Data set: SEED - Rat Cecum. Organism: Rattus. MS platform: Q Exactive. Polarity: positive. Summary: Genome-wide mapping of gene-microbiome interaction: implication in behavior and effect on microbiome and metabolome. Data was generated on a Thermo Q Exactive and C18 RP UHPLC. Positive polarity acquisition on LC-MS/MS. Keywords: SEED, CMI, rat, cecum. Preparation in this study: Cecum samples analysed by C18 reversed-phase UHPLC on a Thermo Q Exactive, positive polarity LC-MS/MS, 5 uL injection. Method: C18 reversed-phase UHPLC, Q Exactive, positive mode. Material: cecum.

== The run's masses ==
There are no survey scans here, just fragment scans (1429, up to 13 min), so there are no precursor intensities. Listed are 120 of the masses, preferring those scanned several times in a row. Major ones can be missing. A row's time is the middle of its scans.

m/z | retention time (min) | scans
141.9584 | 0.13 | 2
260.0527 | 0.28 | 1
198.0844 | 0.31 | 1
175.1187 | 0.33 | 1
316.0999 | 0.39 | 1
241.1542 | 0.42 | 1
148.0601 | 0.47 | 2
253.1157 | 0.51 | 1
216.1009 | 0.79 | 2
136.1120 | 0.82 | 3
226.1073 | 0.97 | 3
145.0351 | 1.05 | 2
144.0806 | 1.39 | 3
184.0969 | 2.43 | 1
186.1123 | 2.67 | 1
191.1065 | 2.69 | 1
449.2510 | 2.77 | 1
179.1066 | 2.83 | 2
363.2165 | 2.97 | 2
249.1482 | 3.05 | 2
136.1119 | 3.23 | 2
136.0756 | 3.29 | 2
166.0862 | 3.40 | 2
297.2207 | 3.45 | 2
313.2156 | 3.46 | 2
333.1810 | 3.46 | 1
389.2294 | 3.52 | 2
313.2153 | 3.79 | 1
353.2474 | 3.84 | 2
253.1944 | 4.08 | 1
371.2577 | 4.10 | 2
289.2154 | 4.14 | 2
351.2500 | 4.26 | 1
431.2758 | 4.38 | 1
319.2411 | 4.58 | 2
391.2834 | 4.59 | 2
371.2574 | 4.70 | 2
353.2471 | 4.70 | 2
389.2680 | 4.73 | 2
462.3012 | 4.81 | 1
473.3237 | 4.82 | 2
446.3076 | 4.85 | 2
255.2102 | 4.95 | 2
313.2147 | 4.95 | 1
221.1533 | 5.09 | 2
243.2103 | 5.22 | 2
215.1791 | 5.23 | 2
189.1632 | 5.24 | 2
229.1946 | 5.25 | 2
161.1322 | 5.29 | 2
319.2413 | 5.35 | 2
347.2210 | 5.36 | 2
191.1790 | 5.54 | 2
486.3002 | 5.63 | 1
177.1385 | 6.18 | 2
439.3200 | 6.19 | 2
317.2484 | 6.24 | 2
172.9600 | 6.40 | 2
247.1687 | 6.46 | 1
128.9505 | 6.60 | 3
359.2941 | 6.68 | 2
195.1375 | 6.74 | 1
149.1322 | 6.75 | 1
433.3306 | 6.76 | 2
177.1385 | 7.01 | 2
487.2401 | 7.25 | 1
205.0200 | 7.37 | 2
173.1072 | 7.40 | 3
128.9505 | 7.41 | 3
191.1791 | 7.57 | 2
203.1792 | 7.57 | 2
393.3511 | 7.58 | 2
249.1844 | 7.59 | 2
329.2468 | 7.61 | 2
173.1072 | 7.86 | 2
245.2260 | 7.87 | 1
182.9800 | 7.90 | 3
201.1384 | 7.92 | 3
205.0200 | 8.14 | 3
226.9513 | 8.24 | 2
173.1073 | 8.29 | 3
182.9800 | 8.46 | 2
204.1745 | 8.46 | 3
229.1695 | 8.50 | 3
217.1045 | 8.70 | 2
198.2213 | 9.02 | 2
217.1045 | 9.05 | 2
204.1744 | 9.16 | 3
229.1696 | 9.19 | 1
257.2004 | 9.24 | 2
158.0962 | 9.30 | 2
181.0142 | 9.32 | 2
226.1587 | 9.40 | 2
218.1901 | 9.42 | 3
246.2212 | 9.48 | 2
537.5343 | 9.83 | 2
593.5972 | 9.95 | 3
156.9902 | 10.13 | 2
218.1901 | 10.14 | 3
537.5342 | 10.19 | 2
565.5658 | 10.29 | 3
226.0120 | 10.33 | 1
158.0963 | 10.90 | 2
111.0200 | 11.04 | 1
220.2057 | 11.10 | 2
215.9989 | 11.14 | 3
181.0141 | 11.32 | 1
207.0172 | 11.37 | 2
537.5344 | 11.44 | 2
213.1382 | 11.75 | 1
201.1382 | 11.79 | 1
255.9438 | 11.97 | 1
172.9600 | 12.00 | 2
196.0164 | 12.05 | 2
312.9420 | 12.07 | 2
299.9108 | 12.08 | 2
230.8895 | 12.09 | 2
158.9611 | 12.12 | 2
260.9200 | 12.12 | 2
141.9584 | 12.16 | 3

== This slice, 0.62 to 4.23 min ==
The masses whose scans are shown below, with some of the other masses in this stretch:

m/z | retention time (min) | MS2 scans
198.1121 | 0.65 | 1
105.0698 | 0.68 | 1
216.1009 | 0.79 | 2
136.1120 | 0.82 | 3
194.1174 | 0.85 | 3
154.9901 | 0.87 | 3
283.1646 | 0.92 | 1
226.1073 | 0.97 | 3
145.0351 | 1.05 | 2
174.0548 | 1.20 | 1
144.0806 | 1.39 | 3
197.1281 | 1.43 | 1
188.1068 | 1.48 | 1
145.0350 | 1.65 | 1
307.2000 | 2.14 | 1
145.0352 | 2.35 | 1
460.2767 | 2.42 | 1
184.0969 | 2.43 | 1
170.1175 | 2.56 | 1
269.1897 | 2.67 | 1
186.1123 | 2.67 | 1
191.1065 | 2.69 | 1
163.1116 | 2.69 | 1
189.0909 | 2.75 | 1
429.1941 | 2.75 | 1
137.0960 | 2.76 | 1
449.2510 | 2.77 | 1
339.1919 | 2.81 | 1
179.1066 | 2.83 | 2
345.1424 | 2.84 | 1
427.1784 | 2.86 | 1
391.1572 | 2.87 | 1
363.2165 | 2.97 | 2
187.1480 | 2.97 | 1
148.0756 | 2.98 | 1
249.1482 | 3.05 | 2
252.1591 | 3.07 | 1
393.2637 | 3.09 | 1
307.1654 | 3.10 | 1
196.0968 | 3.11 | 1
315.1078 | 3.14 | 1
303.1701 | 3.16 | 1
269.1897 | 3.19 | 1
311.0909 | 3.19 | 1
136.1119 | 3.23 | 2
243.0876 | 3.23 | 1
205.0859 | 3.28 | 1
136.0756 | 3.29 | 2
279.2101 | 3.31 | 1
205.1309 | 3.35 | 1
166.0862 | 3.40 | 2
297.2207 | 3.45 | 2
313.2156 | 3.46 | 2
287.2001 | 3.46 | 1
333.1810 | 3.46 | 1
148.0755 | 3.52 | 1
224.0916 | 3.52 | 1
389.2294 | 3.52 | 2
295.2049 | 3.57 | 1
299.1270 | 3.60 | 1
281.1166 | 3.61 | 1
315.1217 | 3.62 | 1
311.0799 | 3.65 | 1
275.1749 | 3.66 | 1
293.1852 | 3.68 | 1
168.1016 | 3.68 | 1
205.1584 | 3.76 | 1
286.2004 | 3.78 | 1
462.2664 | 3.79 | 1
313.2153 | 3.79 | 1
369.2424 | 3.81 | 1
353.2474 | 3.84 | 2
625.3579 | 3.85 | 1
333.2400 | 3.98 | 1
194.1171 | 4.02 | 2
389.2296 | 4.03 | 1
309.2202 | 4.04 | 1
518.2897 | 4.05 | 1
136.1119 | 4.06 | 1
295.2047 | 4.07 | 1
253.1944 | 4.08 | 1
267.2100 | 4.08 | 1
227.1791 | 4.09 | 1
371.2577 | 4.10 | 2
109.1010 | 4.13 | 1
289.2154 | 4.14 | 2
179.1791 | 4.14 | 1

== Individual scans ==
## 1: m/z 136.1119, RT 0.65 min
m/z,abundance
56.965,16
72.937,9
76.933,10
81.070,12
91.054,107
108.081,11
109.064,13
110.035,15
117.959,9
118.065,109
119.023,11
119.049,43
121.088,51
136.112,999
Ion formula C9H14N+; adduct and structure open.

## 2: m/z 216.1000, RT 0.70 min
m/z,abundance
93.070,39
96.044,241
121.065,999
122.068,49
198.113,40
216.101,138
Likely formula C13H13NO2 ([M+H]+, ion C13H14NO2+).
Annotated peaks: 96.044 = C5H6NO+ (loss of C8H8O) | 121.065 = C8H9O+ (loss of C5H5NO) | 216.101 = precursor

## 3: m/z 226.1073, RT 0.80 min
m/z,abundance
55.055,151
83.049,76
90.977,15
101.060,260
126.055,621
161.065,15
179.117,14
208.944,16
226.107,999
Ion formula probably C11H16NO4+.
Structure candidates for C11H15NO4 [M+H]+, most likely first: 5-(3-hydroxy-2-methyl-4-oxo-1-pyridinyl)pentanoic acid, Cc1c(O)c(=O)ccn1CCCCC(=O)O: 0.35 | none of these: 0.65
Annotated peaks: 55.055 = C4H7+ (loss of C7H9NO4) | 83.049 = C5H7O+ (loss of C6H9NO3) | 101.060 = C5H9O2+ (loss of C6H7NO2) | 126.055 = C6H8NO2+ (loss of C5H8O2) | 226.107 = precursor

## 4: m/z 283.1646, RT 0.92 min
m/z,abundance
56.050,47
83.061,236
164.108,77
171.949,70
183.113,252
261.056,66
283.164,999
Ion formula probably C14H23N2O4+. A better scan would help confirm this.
Annotated peaks: 56.050 = C3H6N+ | 83.061 = C4H7N2+ | 183.113 = C9H15N2O2+ (loss of C5H8O2) | 283.164 = precursor

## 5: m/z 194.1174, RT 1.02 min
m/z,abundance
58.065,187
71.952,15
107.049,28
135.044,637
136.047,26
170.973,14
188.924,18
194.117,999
Tentatively (4-carboxyphenyl)methyl-trimethylazanium, C[N+](C)(C)Cc1ccc(C(=O)O)cc1 (C11H16NO2, [M]+).
Structure candidates for C11H16NO2 [M]+, most likely first: (4-carboxyphenyl)methyl-trimethylazanium, C[N+](C)(C)Cc1ccc(C(=O)O)cc1: 0.58 | (3-carboxyphenyl)methyl-trimethylazanium, C[N+](C)(C)Cc1cccc(C(=O)O)c1: 0.06 | none of these: 0.36
Annotated peaks: 58.065 = C3H8N+ (loss of C8H8O2) | 107.049 = C7H7O+ (loss of C4H9NO) | 135.044 = C8H7O2+ (loss of C3H9N) | 194.117 = precursor

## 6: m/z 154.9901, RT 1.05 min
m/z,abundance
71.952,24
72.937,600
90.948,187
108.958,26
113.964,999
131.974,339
Likely inorganic or metal-containing ion.

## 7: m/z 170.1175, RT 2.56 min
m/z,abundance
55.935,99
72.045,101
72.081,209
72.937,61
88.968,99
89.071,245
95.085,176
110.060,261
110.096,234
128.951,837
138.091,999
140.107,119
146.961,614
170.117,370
Likely formula C9H15NO2 ([M+H]+, ion C9H16NO2+).
Annotated peaks: 72.045 = C3H6NO+ (loss of C6H10O) | 72.081 = C4H10N+ (loss of C5H6O2) | 95.085 = C7H11+ (loss of C2H5NO2) | 110.060 = C6H8NO+ (loss of C3H8O) | 110.096 = C7H12N+ (loss of C2H4O2) | 138.091 = C8H12NO+ (loss of CH4O) | 140.107 = C8H14NO+ (loss of CH2O) | 170.117 = precursor

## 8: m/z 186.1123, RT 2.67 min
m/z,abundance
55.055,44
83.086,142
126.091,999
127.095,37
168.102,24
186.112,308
Ion formula C9H16NO3+; adduct and structure open.
Annotated peaks: 55.055 = C4H7+ (loss of C5H9NO3) | 83.086 = C6H11+ (loss of C3H5NO3) | 126.091 = C7H12NO+ (loss of C2H4O2) | 186.112 = precursor

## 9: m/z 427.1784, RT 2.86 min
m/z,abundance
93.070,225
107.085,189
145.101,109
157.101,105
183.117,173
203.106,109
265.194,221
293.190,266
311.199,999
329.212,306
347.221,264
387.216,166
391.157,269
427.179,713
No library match. Candidate ion formulas, none certain: C21H33O5P2+, score 0.19. Neutral losses: 2 H2O to 391.157, SO3 to 347.221. Fragments with one fitting formula: 157.101 C12H13+, 145.101 C11H13+, 107.085 C8H11+, 93.070 C7H9+.

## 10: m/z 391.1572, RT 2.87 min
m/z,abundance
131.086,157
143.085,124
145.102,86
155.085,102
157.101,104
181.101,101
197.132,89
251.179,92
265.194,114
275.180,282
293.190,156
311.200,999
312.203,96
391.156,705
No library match. Formula: undetermined. Neutral losses: SO3 to 311.200. Fragments with one fitting formula: 157.101 C12H13+, 155.085 C12H11+, 143.085 C11H11+, 131.086 C10H11+.

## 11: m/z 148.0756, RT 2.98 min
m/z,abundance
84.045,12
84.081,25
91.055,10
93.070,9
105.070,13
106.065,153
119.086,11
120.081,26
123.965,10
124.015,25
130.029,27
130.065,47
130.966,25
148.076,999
Ion formula C9H10NO+; adduct and structure open.
Structure candidates for C9H9NO [M+H]+, most likely first: O=C1CCc2ccccc2N1: 0.38 | 2,3-dihydro-1H-quinolin-4-one, O=C1CCNc2ccccc21: 0.05 | none of these: 0.57
Annotated peaks: 84.045 = C4H6NO+ (loss of C5H4) | 91.055 = C7H7+ (loss of C2H3NO) | 93.070 = C7H9+ (loss of C2HNO) | 105.070 = C8H9+ (loss of HNCO) | 106.065 = C7H8N+ (loss of C2H2O) | 120.081 = C8H10N+ (loss of CO) | 130.065 = C9H8N+ (loss of H2O) | 148.076 = precursor

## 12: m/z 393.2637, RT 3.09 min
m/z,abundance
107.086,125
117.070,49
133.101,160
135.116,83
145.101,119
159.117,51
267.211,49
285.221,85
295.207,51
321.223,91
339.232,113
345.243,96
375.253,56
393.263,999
Ion formula C23H37O5+; adduct and structure open.
Annotated peaks: 107.086 = C8H11+ | 117.070 = C9H9+ | 133.101 = C10H13+ | 135.116 = C10H15+ | 145.101 = C11H13+ | 159.117 = C12H15+ | 267.211 = C20H27+ | 285.221 = C20H29O+ (loss of C3H8O4) | 339.232 = C23H31O2+ (loss of 3 H2O) | 345.243 = C22H33O3+ (loss of CH4O2) | 375.253 = C23H35O4+ (loss of H2O) | 393.263 = precursor

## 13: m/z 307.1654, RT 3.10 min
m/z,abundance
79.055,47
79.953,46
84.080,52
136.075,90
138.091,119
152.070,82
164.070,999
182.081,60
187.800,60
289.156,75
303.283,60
Ion formula C16H23N2O4+; adduct and structure open.
Annotated peaks: 79.055 = C6H7+ | 84.080 = C5H10N+ | 136.075 = C8H10NO+ (loss of C8H13NO3) | 138.091 = C8H12NO+ (loss of C8H11NO3) | 152.070 = C8H10NO2+ (loss of C8H13NO2) | 164.070 = C9H10NO2+ (loss of C7H13NO2) | 182.081 = C9H12NO3+ (loss of C7H11NO)

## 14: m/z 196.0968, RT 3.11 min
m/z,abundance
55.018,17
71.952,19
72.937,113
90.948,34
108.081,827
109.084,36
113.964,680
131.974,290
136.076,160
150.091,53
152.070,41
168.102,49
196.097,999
Likely formula C10H13NO3 ([M+H]+, ion C10H14NO3+).

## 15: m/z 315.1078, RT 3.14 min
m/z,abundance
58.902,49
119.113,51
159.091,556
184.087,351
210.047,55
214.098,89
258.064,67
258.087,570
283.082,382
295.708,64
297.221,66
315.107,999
Likely formula C15H14N4O4 ([M+H]+, ion C15H15N4O4+). Class: Pteridines and derivatives.
Annotated peaks: 159.091 = C10H11N2+ (loss of C5H4N2O4) | 184.087 = C11H10N3+ (loss of C4H5NO4) | 214.098 = C12H12N3O+ (loss of C3H3NO3) | 258.064 = C13H10N2O4+• | 258.087 = C13H12N3O3+ (loss of C2H3NO) | 283.082 = C14H11N4O3+ (loss of CH4O) | 315.107 = precursor

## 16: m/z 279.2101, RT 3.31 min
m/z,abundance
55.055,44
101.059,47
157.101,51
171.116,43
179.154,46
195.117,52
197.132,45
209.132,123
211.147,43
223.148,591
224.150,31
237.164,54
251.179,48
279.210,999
Ion formula C21H27+; adduct and structure open. Another ion of the same compound would help confirm this.
Annotated peaks: 55.055 = C4H7+ | 157.101 = C12H13+ (loss of C9H14) | 171.116 = C13H15+ (loss of C8H12) | 195.117 = C15H15+ (loss of C6H12) | 197.132 = C15H17+ (loss of C6H10) | 209.132 = C16H17+ (loss of C5H10) | 211.147 = C16H19+ (loss of C5H8) | 223.148 = C17H19+ (loss of C4H8) | 237.164 = C18H21+ (loss of C3H6) | 251.179 = C19H23+ (loss of C2H4) | 279.210 = precursor

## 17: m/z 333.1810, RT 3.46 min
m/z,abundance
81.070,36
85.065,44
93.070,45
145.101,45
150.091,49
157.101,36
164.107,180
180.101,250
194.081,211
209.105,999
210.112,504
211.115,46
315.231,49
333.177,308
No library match. Candidate ion formulas, none certain: C18H25N2O4+, score 0.27. Fragments with one fitting formula: 164.107 C10H14NO+.

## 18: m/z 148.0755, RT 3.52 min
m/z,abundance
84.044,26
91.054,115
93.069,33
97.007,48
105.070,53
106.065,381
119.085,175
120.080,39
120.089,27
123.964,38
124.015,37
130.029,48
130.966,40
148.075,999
Ion formula C9H10NO+; adduct and structure open.
Annotated peaks: 84.044 = C4H6NO+ (loss of C5H4) | 91.054 = C7H7+ (loss of C2H3NO) | 93.069 = C7H9+ (loss of C2HNO) | 105.070 = C8H9+ (loss of HNCO) | 106.065 = C7H8N+ (loss of C2H2O) | 120.080 = C8H10N+ (loss of CO) | 148.075 = precursor

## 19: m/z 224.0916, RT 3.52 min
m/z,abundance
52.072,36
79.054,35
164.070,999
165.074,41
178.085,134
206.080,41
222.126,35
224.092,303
Ion formula C11H14NO4+; adduct and structure open.
Annotated peaks: 164.070 = C9H10NO2+ (loss of C2H4O2) | 206.080 = C11H12NO3+ (loss of H2O) | 224.092 = precursor

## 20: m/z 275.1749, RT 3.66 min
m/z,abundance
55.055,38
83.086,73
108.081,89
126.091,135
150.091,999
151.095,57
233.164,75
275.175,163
Ion formula probably C16H23N2O2+.
Annotated peaks: 83.086 = C6H11+ (loss of C10H12N2O2) | 108.081 = C7H10N+ (loss of C9H13NO2) | 126.091 = C7H12NO+ (loss of C9H11NO) | 150.091 = C9H12NO+ (loss of C7H11NO) | 233.164 = C14H21N2O+ (loss of C2H2O) | 275.175 = precursor

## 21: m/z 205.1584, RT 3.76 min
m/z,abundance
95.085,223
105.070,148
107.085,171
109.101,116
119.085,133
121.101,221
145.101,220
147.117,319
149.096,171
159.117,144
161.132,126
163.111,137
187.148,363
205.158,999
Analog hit: 1-methyl-4-(6-methylhept-5-en-2-yl)-2,3-dioxabicyclo[2.2.2]oct-5-ene | CC(C)=CCCC(C)C12C=CC(C)(CC1)OO2 | [M+H-H2O]+ | delta -14.0157 | -CH2. 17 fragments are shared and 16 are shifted. That gives C14H21O+. The formula is firmer than the structure.
Annotated peaks: 95.085 = C7H11+ (loss of C7H10O) | 105.070 = C8H9+ (loss of C6H12O) | 107.085 = C8H11+ (loss of C6H10O) | 109.101 = C8H13+ (loss of C6H8O) | 119.085 = C9H11+ (loss of C5H10O) | 121.101 = C9H13+ (loss of C5H8O) | 145.101 = C11H13+ (loss of C3H8O) | 147.117 = C11H15+ (loss of C3H6O) | 149.096 = C10H13O+ (loss of C4H8) | 159.117 = C12H15+ (loss of C2H6O) | 161.132 = C12H17+ (loss of C2H4O) | 163.111 = C11H15O+ (loss of C3H6) | 187.148 = C14H19+ (loss of H2O) | 205.158 = precursor

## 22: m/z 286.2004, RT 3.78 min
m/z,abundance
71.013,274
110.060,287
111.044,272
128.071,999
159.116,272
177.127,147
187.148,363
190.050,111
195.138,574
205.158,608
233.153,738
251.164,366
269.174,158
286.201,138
Ion formula C15H28NO4+; adduct and structure open.
Annotated peaks: 71.013 = C3H3O2+ | 111.044 = C6H7O2+ (loss of C9H21NO2) | 159.116 = C12H15+ | 177.127 = C12H17O+ | 187.148 = C14H19+ | 195.138 = C12H19O2+ (loss of C3H9NO2) | 205.158 = C14H21O+ | 233.153 = C15H21O2+ (loss of 2 H2O + NH3) | 251.164 = C15H23O3+ (loss of H2O + NH3) | 269.174 = C15H25O4+ (loss of NH3) | 286.201 = precursor

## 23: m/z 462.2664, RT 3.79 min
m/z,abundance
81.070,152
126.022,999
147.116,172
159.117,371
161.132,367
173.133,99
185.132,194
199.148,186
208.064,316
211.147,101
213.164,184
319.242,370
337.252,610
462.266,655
Level 3: related to the [M+H-2H2O]+ ion of taurohyocholic acid, CC(CCC(=O)NCCS(=O)(=O)O)C1CCC2C3C(O)C(O)C4CC(O)CCC4(C)C3CCC12C, with -H2O (-18.0106 Da). (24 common, 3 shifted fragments) That gives C26H40NO4S+. The link is tentative.
Annotated peaks: 81.070 = C6H9+ | 126.022 = C2H8NO3S+ | 147.116 = C11H15+ | 159.117 = C12H15+ | 161.132 = C12H17+ | 173.133 = C13H17+ | 185.132 = C14H17+ | 199.148 = C15H19+ | 208.064 = C7H14NO4S+ | 213.164 = C16H21+ | 319.242 = C24H31+ | 337.252 = C24H33O+ (loss of C2H7NO3S) | 462.266 = precursor

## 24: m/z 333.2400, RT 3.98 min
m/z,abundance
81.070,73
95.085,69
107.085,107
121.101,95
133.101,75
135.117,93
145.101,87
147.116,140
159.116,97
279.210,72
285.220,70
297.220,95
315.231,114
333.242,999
Tentatively Alfaxalone, CC(=O)C1CCC2C3CCC4CC(O)CCC4(C)C3C(=O)CC12C or a related isomer (C21H32O3, [M+H]+). Class: Steroids and steroid derivatives.
Structure candidates for C21H32O3 [M+H]+, most likely first: Alfaxalone, CC(=O)C1CCC2C3CCC4CC(O)CCC4(C)C3C(=O)CC12C: 0.47 | CC(=O)C1CCC2C3CCC4CC(O)CCC4(C)C3C3OC3C12C: 0.06 | none of these: 0.47
Annotated peaks: 81.070 = C6H9+ | 95.085 = C7H11+ | 107.085 = C8H11+ | 121.101 = C9H13+ | 133.101 = C10H13+ | 135.117 = C10H15+ (loss of C11H18O3) | 145.101 = C11H13+ (loss of C10H20O3) | 147.116 = C11H15+ (loss of C10H18O3) | 159.116 = C12H15+ (loss of C9H18O3) | 279.210 = C21H27+ (loss of 3 H2O) | 285.220 = C20H29O+ (loss of CH4O2) | 297.220 = C21H29O+ (loss of 2 H2O) | 315.231 = C21H31O2+ (loss of H2O) | 333.242 = precursor

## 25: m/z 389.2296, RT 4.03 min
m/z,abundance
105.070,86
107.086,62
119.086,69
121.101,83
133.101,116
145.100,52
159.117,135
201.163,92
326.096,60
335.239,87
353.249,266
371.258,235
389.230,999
Ion formula probably C21H34NaO5+. A better scan would help confirm this.
Annotated peaks: 105.070 = C8H9+ | 107.086 = C8H11+ | 119.086 = C9H11+ | 121.101 = C9H13+ | 133.101 = C10H13+ | 145.100 = C11H13+ | 159.117 = C12H15+ | 201.163 = C15H21+ (loss of C6H13NaO5) | 389.230 = precursor

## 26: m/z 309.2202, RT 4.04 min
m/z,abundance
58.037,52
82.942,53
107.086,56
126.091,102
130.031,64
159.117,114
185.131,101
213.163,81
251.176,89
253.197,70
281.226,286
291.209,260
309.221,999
Ion formula C22H29O+; adduct and structure open. Another ion of the same compound would help confirm this.

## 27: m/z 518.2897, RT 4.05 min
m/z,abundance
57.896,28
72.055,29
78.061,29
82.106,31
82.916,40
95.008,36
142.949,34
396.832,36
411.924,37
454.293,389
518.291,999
Ion formula probably C27H45NNaO5S+. A better scan would help confirm this.
Annotated peaks: 454.293 = C26H41NNaO4+ (loss of CH4OS) | 518.291 = precursor

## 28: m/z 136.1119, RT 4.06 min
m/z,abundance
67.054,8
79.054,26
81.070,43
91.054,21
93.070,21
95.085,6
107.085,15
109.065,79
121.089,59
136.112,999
Ion formula C9H14N+; adduct and structure open.
Annotated peaks: 67.054 = C5H7+ (loss of C4H7N) | 79.054 = C6H7+ (loss of C3H7N) | 81.070 = C6H9+ (loss of C3H5N) | 91.054 = C7H7+ (loss of C2H7N) | 93.070 = C7H9+ (loss of C2H5N) | 95.085 = C7H11+ (loss of C2H3N) | 107.085 = C8H11+ (loss of CH3N) | 121.089 = C8H11N+• | 136.112 = precursor

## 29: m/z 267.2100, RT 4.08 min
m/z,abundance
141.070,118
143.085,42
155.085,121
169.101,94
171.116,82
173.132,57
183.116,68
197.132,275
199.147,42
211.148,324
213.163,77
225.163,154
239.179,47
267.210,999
Ion formula C20H27+; adduct and structure open.
Structure candidates for C20H28O [M+H-H2O]+, most likely first: Dehydroabietal, CC(C)c1ccc2c(c1)CCC1C(C)(C=O)CCCC21C: 0.16 | CC(C)c1ccc2c(c1)C=CC1C2(C)CCC(O)C1(C)C: 0.04 | none of these: 0.80
Annotated peaks: 141.070 = C11H9+ (loss of C9H18) | 143.085 = C11H11+ (loss of C9H16) | 155.085 = C12H11+ (loss of C8H16) | 169.101 = C13H13+ (loss of C7H14) | 171.116 = C13H15+ (loss of C7H12) | 173.132 = C13H17+ (loss of C7H10) | 183.116 = C14H15+ (loss of C6H12) | 197.132 = C15H17+ (loss of C5H10) | 199.147 = C15H19+ (loss of C5H8) | 211.148 = C16H19+ (loss of C4H8) | 213.163 = C16H21+ (loss of C4H6) | 225.163 = C17H21+ (loss of C3H6) | 239.179 = C18H23+ (loss of C2H4) | 267.210 = precursor

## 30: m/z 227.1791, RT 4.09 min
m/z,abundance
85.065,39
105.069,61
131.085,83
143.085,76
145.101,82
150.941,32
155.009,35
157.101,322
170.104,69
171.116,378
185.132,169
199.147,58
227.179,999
Ion formula C17H23+; adduct and structure open.
Annotated peaks: 105.069 = C8H9+ (loss of C9H14) | 131.085 = C10H11+ (loss of C7H12) | 143.085 = C11H11+ (loss of C6H12) | 145.101 = C11H13+ (loss of C6H10) | 157.101 = C12H13+ (loss of C5H10) | 171.116 = C13H15+ (loss of C4H8) | 185.132 = C14H17+ (loss of C3H6) | 227.179 = precursor

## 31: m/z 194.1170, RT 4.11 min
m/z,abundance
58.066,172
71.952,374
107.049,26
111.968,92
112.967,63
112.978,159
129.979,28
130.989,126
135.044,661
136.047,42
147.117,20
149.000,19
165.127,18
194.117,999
Likely formula C11H16NO2 ([M]+, ion C11H16NO2+).
Structure candidates for C11H16NO2 [M]+, most likely first: (4-carboxyphenyl)methyl-trimethylazanium, C[N+](C)(C)Cc1ccc(C(=O)O)cc1: 0.48 | (3-carboxyphenyl)methyl-trimethylazanium, C[N+](C)(C)Cc1cccc(C(=O)O)c1: 0.03 | none of these: 0.49
Annotated peaks: 58.066 = C3H8N+ (loss of C8H8O2) | 135.044 = C8H7O2+ (loss of C3H9N) | 194.117 = precursor

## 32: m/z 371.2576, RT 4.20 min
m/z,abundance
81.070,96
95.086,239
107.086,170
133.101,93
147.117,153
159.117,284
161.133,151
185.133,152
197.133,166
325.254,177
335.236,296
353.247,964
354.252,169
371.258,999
Ion formula C24H35O3+; adduct and structure open. Class: Steroids and steroid derivatives.
Annotated peaks: 81.070 = C6H9+ | 95.086 = C7H11+ | 107.086 = C8H11+ | 133.101 = C10H13+ | 147.117 = C11H15+ | 159.117 = C12H15+ | 161.133 = C12H17+ | 185.133 = C14H17+ (loss of C10H18O3) | 197.133 = C15H17+ (loss of C9H18O3) | 335.236 = C24H31O+ (loss of 2 H2O) | 353.247 = C24H33O2+ (loss of H2O) | 371.258 = precursor

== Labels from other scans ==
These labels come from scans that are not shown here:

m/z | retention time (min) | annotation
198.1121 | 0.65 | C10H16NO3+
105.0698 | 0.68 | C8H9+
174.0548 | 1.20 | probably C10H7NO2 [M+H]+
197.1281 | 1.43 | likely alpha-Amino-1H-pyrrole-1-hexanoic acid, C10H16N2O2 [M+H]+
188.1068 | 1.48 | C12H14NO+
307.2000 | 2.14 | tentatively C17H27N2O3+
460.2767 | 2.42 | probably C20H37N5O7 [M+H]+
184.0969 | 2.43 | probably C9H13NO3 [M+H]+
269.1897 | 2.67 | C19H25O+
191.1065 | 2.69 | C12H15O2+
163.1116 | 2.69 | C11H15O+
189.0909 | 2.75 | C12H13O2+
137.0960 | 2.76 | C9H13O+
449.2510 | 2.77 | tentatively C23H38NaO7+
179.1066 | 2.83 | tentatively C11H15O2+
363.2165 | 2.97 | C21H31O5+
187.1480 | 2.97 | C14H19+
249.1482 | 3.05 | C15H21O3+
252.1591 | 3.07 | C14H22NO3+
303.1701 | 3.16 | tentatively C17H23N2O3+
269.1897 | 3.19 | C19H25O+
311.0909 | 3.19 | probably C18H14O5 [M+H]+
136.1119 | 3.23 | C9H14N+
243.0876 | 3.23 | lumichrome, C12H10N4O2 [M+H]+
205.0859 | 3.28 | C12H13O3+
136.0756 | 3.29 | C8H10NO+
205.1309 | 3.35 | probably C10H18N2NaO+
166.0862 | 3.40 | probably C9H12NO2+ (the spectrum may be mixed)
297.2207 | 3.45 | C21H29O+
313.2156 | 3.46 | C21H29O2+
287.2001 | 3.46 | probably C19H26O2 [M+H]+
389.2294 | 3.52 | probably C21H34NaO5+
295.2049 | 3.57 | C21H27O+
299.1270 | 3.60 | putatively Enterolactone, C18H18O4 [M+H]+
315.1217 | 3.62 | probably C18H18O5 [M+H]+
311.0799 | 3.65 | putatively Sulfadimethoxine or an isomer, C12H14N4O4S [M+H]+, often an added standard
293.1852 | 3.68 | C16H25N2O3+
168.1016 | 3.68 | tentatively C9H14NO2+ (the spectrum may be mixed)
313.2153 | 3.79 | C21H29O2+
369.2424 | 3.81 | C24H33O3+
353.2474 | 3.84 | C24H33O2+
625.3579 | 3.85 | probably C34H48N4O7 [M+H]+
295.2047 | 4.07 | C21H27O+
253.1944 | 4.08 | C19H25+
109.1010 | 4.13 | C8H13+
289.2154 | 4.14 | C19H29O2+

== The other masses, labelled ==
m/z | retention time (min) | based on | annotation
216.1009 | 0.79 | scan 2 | probably C13H13NO2 [M+H]+
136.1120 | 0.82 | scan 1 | probably C9H14N+
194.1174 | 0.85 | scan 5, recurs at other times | tentatively (4-carboxyphenyl)methyl-trimethylazanium, C11H16NO2 [M]+, usually a lab contaminant (perhaps background, or a peak's tail)
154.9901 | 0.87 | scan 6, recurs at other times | probably an inorganic or metal-containing ion (perhaps background, or a peak's tail)
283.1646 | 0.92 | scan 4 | tentatively C14H23N2O4+
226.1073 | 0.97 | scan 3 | tentatively C11H16NO4+
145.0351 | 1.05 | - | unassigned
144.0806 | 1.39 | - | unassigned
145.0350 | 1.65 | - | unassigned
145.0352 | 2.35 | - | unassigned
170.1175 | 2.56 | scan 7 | probably C9H15NO2 [M+H]+
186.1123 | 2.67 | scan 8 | C9H16NO3+
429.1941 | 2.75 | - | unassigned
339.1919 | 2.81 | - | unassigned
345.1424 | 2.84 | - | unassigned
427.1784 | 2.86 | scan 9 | unassigned
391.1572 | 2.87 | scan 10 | unassigned
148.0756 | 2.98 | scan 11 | C9H10NO+
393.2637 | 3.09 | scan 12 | C23H37O5+
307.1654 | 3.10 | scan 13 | C16H23N2O4+
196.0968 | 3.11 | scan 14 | probably C10H13NO3 [M+H]+
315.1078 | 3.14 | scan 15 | probably C15H14N4O4 [M+H]+
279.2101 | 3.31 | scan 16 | probably C21H27+
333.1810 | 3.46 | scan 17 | unassigned
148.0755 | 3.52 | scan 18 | C9H10NO+
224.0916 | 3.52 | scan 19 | C11H14NO4+
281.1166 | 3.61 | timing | probably [M+H-H2O]+ of the molecule that gives 299.1270 (putatively Enterolactone)
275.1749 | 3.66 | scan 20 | tentatively C16H23N2O2+
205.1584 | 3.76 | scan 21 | C14H21O+
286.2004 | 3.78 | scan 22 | C15H28NO4+
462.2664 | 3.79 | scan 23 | C26H40NO4S+
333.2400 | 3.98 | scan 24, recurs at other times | tentatively Alfaxalone or an isomer, C21H32O3 [M+H]+ (perhaps background, or a peak's tail)
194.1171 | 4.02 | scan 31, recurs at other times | probably C11H16NO2 [M]+ (perhaps background, or a peak's tail)
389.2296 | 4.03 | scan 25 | tentatively C21H34NaO5+
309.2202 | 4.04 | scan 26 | probably C22H29O+
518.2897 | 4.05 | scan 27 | tentatively C27H45NNaO5S+
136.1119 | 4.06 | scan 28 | C9H14N+
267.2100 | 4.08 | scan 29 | C20H27+
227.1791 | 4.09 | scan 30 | C17H23+
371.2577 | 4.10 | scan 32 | C24H35O3+
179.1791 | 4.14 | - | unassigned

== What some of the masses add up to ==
- At 3.60 min, 2 masses probably come from one molecule, putatively Enterolactone (C18H18O4): 299.1270 [M+H]+ and 281.1166 [M+H-H2O]+.